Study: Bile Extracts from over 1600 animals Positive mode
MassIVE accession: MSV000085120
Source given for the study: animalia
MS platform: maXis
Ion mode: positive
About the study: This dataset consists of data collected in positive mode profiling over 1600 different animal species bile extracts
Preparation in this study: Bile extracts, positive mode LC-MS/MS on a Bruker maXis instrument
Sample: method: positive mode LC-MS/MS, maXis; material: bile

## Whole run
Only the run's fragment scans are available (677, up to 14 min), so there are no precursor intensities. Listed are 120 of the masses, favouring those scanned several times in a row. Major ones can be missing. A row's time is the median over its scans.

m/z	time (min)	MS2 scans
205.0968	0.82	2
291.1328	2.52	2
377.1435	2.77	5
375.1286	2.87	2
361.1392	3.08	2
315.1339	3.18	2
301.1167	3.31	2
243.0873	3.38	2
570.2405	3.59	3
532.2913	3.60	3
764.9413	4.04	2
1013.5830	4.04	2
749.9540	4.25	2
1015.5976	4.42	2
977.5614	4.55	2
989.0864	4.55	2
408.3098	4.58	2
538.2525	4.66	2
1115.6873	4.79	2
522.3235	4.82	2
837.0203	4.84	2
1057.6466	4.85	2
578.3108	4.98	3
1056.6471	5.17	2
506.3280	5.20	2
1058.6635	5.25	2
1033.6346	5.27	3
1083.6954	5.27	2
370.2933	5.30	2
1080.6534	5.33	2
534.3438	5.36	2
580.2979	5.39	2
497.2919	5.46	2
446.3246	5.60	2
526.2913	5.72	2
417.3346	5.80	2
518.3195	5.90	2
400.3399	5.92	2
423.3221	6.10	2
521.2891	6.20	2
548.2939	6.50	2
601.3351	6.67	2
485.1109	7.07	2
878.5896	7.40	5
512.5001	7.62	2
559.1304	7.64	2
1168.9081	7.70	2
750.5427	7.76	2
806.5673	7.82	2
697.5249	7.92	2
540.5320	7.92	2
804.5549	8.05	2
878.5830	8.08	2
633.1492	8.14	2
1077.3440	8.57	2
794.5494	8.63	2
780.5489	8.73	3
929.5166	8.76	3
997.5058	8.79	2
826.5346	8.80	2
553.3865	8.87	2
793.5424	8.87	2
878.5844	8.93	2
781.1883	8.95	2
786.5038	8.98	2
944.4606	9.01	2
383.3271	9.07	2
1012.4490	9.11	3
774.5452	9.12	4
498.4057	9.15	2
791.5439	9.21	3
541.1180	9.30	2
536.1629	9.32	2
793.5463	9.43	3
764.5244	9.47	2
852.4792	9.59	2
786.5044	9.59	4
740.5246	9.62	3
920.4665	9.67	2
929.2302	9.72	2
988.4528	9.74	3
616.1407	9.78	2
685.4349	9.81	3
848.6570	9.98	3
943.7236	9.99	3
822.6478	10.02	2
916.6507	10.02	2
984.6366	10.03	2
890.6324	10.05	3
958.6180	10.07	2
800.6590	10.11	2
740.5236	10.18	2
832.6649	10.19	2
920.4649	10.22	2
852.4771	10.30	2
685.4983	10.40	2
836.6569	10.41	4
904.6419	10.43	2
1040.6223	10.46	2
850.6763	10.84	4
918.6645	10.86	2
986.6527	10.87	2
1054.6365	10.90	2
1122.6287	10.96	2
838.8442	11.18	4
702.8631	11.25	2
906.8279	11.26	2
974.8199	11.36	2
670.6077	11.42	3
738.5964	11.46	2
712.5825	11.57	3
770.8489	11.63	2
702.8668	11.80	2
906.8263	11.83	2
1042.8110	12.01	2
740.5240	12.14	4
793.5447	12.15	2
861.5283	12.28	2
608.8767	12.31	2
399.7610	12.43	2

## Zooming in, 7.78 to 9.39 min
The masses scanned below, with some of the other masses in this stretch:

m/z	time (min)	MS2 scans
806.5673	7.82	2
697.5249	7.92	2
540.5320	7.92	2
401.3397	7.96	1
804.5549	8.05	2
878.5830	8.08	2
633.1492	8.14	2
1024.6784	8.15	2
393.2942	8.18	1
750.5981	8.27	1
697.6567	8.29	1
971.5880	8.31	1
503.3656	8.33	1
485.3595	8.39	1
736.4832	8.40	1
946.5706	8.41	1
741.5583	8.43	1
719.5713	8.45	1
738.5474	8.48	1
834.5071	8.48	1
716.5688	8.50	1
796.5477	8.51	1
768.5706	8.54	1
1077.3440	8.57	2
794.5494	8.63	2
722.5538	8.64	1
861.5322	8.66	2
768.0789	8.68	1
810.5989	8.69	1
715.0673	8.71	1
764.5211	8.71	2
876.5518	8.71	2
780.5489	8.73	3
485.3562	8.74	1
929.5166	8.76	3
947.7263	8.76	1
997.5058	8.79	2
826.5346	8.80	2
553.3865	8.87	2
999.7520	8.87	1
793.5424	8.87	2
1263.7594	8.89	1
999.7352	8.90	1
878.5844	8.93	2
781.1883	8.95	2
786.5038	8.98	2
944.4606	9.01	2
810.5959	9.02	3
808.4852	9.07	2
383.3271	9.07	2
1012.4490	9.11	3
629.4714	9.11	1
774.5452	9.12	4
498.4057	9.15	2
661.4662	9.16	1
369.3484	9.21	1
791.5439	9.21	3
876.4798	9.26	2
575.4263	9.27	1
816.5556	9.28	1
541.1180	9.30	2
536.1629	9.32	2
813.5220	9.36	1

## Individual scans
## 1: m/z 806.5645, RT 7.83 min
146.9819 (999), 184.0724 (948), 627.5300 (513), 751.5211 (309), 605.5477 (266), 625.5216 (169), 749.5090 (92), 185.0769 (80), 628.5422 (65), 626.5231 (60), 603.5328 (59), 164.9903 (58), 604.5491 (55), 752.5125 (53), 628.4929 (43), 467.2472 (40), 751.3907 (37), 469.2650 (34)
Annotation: Tentative composition C46H81NO8P+.
Annotated peaks:
751.5211 = C43H76O8P+
749.5090 = C43H74O8P+
603.5328 = C39H71O4+
184.0724 = C5H15NO4P+

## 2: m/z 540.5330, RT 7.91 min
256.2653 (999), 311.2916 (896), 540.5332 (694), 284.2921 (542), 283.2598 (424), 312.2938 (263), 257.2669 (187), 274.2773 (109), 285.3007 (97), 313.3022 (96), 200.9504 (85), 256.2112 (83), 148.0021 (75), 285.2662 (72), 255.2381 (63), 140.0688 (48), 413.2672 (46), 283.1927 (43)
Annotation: The ion is C34H70NO3+.
Annotated peaks:
540.5332 = precursor
311.2916 = C20H39O2+
284.2921 = C18H38NO+
283.2598 = C18H35O2+
256.2653 = C16H34NO+

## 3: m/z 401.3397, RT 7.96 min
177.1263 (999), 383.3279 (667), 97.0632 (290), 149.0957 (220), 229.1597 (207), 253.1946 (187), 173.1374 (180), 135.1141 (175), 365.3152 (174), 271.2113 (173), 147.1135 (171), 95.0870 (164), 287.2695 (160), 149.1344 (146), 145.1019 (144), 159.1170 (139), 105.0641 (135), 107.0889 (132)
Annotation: C27H45O2+; most likely C27H44O2 as [M+H]+. No structure assigned. This scan alone may not settle the call.
Annotated peaks:
383.3279 = C27H43O+
229.1597 = C16H21O+
177.1263 = C12H17O+
159.1170 = C12H15+
149.0957 = C10H13O+
145.1019 = C11H13+
97.0632 = C6H9O+
95.0870 = C7H11+

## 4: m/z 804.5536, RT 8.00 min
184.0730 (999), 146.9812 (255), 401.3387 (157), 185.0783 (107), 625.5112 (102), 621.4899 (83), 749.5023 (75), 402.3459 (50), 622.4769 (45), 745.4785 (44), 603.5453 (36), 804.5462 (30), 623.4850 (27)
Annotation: C46H79NO8P+; most likely C46H78NO8P as [M+H]+. No structure assigned. Likely class: Glycerophospholipids. This scan alone may not settle the call.
Annotated peaks:
804.5462 = precursor
749.5023 = C43H74O8P+
745.4785 = C43H70O8P+
401.3387 = C27H45O2+
184.0730 = C5H15NO4P+

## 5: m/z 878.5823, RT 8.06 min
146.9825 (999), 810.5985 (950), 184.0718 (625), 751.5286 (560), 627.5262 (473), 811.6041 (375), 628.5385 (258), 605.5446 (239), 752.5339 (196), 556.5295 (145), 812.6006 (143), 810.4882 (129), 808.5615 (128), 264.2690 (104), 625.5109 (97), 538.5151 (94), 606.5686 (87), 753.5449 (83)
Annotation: Tentative composition C47H86NNaO10P+. Another ion of the same compound would help confirm this.
Annotated peaks:
556.5295 = C34H70NO4+
264.2690 = C18H34N+

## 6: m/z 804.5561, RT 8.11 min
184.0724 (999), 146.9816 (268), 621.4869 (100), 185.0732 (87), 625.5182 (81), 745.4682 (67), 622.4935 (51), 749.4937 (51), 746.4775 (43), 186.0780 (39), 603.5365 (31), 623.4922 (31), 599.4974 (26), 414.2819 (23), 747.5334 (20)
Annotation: Lipid PC 38:7 (C46H78NO8P, [M+H]+); chains and positions are not fixed.
Annotated peaks:
746.4775 = C42H69NO8P+
184.0724 = C5H15NO4P+

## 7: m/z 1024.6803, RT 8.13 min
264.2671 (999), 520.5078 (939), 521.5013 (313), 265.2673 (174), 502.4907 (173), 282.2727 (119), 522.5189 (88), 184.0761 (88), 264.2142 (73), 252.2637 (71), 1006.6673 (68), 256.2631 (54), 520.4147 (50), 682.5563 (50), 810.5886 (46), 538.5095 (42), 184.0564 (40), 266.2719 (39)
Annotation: [M+H]+ of C52H97NO18; a weak lead is iGb3Cer d18:1/16:0, CCCCCCCCCCCCCC=CC(O)C(COC1OC(CO)C(OC2OC(CO)C(O)C(OC3OC(CO)C(O)C(O)C3O)C2O)C(O)C1O)NC(=O)CCCCCCCCCCCCCCC or something close to it. Much of the strong signal is not assigned to this ion.

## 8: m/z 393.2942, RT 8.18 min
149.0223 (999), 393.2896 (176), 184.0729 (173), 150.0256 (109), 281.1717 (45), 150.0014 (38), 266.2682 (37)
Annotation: C22H42NaO4+; most likely C22H42O4 as [M+Na]+. No structure assigned.

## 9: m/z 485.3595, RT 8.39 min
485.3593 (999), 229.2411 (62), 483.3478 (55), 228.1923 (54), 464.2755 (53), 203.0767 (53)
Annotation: Tentative composition C29H50NaO4+. Another ion of the same compound would help confirm this.

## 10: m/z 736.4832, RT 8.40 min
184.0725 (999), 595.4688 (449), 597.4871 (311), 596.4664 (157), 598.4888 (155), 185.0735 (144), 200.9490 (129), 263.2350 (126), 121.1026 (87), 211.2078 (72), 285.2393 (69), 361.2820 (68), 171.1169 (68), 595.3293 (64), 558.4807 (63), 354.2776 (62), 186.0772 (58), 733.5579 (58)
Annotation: Tentative composition C41H71NO8P+. Likely class: Glycerophospholipids.
Annotated peaks:
597.4871 = C39H65O4+
285.2393 = C17H33O3+
263.2350 = C18H31O+
211.2078 = C14H27O+
184.0725 = C5H15NO4P+
171.1169 = C13H15+
121.1026 = C9H13+

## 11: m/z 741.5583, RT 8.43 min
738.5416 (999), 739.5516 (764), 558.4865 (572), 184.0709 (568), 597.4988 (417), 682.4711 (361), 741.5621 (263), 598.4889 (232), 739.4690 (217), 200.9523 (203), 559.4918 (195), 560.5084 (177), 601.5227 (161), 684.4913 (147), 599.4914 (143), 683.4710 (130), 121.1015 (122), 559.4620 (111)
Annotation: Tentative composition C39H79N2NaO7P+. This scan alone may not settle the call.
Annotated peaks:
684.4913 = C36H72NNaO7P+
683.4710 = C35H69N2NaO7P+
682.4711 = C36H70NNaO7P+
121.1015 = C9H13+

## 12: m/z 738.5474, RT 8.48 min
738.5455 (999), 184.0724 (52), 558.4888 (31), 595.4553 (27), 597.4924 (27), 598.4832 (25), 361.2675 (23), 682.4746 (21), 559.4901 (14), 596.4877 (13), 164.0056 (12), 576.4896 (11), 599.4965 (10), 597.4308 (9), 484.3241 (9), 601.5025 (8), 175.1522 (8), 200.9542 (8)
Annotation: Probably PC O-34:5, C42H76NO7P, as [M+H]+. This scan alone may not settle the call.
Annotated peaks:
738.5455 = precursor
682.4746 = C38H69NO7P+
597.4924 = C39H65O4+
597.4308 = C34H62O6P+
558.4888 = C36H64NO3+
184.0724 = C5H15NO4P+

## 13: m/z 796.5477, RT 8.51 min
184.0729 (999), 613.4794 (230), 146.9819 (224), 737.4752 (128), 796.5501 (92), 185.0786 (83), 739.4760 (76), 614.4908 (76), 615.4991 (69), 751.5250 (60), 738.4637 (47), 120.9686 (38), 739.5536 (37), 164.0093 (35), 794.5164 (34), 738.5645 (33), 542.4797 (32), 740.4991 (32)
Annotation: Tentative composition C42H80NNaO9P+.
Annotated peaks:
796.5501 = precursor
751.5250 = C41H77NaO8P+
738.4637 = C38H70NNaO9P+
737.4752 = C39H71NaO9P+
146.9819 = C2H5NaO4P+

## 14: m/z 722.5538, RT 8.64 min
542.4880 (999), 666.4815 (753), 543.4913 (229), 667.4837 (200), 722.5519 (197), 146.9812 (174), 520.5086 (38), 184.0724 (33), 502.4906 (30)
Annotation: C40H77NNaO8+; most likely C40H77NO8 as [M+Na]+. No structure assigned.

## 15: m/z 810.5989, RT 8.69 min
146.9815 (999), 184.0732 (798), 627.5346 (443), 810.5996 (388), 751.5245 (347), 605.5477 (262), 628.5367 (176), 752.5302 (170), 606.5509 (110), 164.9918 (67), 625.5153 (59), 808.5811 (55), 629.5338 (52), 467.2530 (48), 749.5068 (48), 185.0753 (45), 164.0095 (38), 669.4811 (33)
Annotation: The ion is C44H86NNaO8P+. Likely class: Glycerophospholipids.
Annotated peaks:
810.5996 = precursor
751.5245 = C41H77NaO8P+
467.2530 = C23H41NaO6P+
164.9918 = C2H7NaO5P+
146.9815 = C2H5NaO4P+

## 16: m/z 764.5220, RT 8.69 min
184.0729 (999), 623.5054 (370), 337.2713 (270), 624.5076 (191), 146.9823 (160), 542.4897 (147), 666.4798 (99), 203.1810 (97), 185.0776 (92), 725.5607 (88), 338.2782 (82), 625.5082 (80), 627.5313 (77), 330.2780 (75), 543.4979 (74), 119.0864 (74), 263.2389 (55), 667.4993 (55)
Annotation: The ion is C43H75NO8P+. Likely class: Glycerophospholipids.
Annotated peaks:
666.4798 = C38H69NO6P+
624.5076 = C37H71NO4P+
623.5054 = C41H67O4+
338.2782 = C17H41NO3P+
337.2713 = C21H37O3+
330.2780 = C22H36NO+
263.2389 = C18H31O+
203.1810 = C15H23+
184.0729 = C5H15NO4P+
146.9823 = C4H4O4P+
119.0864 = C9H11+

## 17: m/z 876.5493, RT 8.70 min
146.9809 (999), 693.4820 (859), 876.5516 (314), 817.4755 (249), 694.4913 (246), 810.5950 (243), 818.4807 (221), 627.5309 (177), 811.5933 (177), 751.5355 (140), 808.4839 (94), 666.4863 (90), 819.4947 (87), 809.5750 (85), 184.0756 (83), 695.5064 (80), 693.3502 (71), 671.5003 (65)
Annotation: C50H80NNaO8P+; most likely C50H80NO8P as [M+Na]+. No structure assigned. Likely class: Glycerophospholipids.
Annotated peaks:
876.5516 = precursor
819.4947 = C47H73NaO8P+
818.4807 = C46H70NNaO8P+
817.4755 = C47H71NaO8P+
808.4839 = C45H72NNaO8P+
693.3502 = C38H55NaO8P+
184.0756 = C12H10NO+
146.9809 = C2H5NaO4P+

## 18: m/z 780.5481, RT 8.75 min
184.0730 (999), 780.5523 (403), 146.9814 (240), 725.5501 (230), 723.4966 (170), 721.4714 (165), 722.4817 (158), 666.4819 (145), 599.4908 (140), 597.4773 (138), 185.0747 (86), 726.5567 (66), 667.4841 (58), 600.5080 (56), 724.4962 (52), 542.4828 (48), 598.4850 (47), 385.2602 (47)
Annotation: Tentative composition C42H80NNaO8P+. Likely class: Glycerophospholipids.
Annotated peaks:
780.5523 = precursor
723.4966 = C39H73NaO8P+
721.4714 = C39H71NaO8P+
146.9814 = C2H5NaO4P+

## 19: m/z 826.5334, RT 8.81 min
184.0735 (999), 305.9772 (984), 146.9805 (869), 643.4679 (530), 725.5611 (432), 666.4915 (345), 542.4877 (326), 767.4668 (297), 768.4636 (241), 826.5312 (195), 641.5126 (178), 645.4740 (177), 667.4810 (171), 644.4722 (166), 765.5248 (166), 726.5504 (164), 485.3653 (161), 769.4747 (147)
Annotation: Tentatively the lipid PC 40:10 (C48H76NO8P, [M+H]+). This scan alone may not settle the call.
Annotated peaks:
826.5312 = precursor
769.4747 = C45H70O8P+
768.4636 = C44H67NO8P+
767.4668 = C45H68O8P+
667.4810 = C42H68O4P+
485.3653 = C31H49O4+

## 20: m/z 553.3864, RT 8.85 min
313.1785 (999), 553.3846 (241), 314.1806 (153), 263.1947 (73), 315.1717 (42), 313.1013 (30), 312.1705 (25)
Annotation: C30H58NaO5S+; most likely C30H58O5S as [M+Na]+. No structure assigned.
Annotated peaks:
553.3846 = precursor
313.1785 = C15H30NaO3S+
Candidates for C30H58O5S [M+Na]+, with the chance of each:
0.37 Didodecyl 3,3'-sulphinylbispropionate, CCCCCCCCCCCCOC(=O)CC[S+]([O-])CCC(=O)OCCCCCCCCCCCC
0.63 other

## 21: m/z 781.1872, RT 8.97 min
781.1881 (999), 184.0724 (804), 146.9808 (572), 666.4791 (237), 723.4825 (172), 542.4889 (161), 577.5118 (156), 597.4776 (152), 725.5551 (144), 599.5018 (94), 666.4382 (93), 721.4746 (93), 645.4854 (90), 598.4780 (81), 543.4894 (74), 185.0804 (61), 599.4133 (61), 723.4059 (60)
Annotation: Reads as siloxane background ion. This scan alone may not settle the call.

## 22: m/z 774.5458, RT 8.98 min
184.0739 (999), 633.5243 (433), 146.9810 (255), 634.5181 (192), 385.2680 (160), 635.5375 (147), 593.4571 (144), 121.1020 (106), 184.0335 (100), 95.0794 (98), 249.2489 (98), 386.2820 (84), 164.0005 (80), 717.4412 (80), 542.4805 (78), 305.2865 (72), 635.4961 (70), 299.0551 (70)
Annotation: Neutral losses: C2H8NO4P to 633.5243. By mass alone: 121.1020 C9H13+. No confident formula. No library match.

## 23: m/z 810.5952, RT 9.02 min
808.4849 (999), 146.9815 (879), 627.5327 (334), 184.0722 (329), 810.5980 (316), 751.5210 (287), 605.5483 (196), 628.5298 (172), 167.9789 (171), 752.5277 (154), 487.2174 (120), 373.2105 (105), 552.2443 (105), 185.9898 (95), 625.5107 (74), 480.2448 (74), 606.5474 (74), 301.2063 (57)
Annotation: Tentative composition C46H85NO8P+. This scan alone may not settle the call.

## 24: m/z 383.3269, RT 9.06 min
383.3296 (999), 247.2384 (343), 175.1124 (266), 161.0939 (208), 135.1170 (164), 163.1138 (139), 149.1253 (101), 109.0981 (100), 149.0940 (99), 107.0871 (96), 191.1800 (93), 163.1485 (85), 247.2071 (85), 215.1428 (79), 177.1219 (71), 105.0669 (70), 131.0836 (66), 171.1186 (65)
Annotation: [M+H]+ of C27H42O; best candidate, uncertain: CC(C)CCCC(C)C1CCC2C3=CC=C4CC(=O)CCC4(C)C3CCC21C. Likely class: Steroids and steroid derivatives.
Annotated peaks:
383.3296 = precursor
247.2071 = C17H27O+
215.1428 = C15H19O+
191.1800 = C14H23+
175.1124 = C12H15O+
163.1485 = C12H19+
149.0940 = C10H13O+
135.1170 = C10H15+
131.0836 = C10H11+
107.0871 = C8H11+
Candidates for C27H42O [M+H]+, with the chance of each:
0.63 CC(C)CCCC(C)C1CCC2C3=CC=C4CC(=O)CCC4(C)C3CCC21C
0.10 3,5-cholestadien-7-one, CC(C)CCCC(C)C1CCC2C3C(=O)C=C4C=CCCC4(C)C3CCC12C
0.27 other

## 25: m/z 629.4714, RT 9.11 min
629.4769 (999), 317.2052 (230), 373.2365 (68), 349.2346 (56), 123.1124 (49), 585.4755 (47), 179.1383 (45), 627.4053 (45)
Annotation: Tentative composition C37H66NaO6+.
Annotated peaks:
629.4769 = precursor
373.2365 = C21H34NaO4+
317.2052 = C18H30NaO3+
179.1383 = C10H20NaO+

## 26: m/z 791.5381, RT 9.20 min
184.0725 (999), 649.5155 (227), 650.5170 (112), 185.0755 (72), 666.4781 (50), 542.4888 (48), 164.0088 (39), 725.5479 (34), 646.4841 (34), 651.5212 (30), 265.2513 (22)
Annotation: Tentative composition C45H77NO8P+. The selected precursor is its M+1 isotope peak.

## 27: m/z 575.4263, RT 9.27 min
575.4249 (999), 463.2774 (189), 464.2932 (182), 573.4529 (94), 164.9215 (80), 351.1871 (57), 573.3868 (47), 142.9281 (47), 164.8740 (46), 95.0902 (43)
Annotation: Tentative composition C33H60NaO6+. This scan alone may not settle the call.

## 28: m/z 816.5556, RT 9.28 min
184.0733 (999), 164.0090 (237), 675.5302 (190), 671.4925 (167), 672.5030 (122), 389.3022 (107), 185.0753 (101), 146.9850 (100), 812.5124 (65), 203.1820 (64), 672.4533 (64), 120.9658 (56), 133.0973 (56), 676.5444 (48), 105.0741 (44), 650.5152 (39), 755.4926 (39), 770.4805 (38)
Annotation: Tentative composition C47H79NO8P+. Likely class: Glycerophospholipids.
Annotated peaks:
389.3022 = C25H41O3+
164.0090 = C4H7NO4P+
146.9850 = C4H4O4P+

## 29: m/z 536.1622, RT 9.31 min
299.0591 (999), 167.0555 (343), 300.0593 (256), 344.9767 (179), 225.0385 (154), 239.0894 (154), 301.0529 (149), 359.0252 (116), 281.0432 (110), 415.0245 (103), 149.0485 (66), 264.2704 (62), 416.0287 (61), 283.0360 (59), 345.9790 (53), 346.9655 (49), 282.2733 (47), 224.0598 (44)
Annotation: Reads as siloxane background ion.

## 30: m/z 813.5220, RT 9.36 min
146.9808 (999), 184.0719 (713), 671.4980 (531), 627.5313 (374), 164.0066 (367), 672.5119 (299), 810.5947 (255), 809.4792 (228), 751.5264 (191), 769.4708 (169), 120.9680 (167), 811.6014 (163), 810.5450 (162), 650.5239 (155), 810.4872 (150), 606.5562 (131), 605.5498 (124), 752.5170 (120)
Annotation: Probably PE 40:7, C45H76NO8P, as [M+Na]+. The selected precursor is its M+1 isotope peak.

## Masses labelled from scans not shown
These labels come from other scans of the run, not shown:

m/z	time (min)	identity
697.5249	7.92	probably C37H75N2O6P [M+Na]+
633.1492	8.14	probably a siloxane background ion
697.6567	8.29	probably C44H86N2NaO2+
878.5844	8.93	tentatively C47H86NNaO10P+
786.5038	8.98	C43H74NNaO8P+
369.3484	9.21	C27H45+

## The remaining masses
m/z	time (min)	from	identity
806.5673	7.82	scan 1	tentatively C46H81NO8P+
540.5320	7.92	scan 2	C34H70NO3+
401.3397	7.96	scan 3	probably C27H44O2 [M+H]+
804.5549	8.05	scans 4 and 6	PC 38:7, C46H78NO8P [M+H]+
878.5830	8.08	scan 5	tentatively C47H86NNaO10P+
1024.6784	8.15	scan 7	tentatively iGb3Cer d18:1/16:0 or an isomer, C52H97NO18 [M+H]+ (the spectrum may be mixed)
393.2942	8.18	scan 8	probably C22H42O4 [M+Na]+
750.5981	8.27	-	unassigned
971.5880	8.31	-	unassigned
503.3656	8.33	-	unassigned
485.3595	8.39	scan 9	tentatively C29H50NaO4+
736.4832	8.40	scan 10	tentatively C41H71NO8P+
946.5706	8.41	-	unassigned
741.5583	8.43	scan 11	tentatively C39H79N2NaO7P+
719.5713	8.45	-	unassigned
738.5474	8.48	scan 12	likely PC O-34:5, C42H76NO7P [M+H]+
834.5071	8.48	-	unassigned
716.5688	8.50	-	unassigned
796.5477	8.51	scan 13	tentatively C42H80NNaO9P+
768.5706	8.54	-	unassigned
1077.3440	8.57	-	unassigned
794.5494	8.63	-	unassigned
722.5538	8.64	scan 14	probably C40H77NO8 [M+Na]+
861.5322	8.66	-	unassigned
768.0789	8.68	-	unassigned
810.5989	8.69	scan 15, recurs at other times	C44H86NNaO8P+ (perhaps background, or a peak's tail)
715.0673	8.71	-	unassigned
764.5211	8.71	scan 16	C43H75NO8P+
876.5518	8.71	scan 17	probably C50H80NO8P [M+Na]+
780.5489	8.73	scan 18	tentatively C42H80NNaO8P+
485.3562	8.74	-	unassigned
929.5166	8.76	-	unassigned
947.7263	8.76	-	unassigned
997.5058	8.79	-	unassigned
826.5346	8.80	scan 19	tentatively PC 40:10, C48H76NO8P [M+H]+
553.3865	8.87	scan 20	probably C30H58O5S [M+Na]+
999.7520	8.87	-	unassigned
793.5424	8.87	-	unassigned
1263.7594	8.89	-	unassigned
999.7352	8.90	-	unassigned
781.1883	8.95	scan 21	probably a siloxane background ion
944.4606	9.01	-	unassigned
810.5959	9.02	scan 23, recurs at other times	tentatively C46H85NO8P+ (perhaps background, or a peak's tail)
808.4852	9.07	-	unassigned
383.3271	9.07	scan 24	tentatively CC(C)CCCC(C)C1CCC2C3=CC=C4CC(=O)CCC4(C)C3CCC21C, C27H42O [M+H]+
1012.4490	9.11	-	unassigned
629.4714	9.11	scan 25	tentatively C37H66NaO6+
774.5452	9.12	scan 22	unassigned
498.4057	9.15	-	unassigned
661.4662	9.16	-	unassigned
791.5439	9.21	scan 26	perhaps an isotope peak of C45H77NO8P+
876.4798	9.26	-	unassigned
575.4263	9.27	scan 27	tentatively C33H60NaO6+
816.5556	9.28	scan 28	tentatively C47H79NO8P+
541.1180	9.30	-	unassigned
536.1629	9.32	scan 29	probably a siloxane background ion
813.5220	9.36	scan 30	perhaps an isotope peak of C45H76NNaO8P+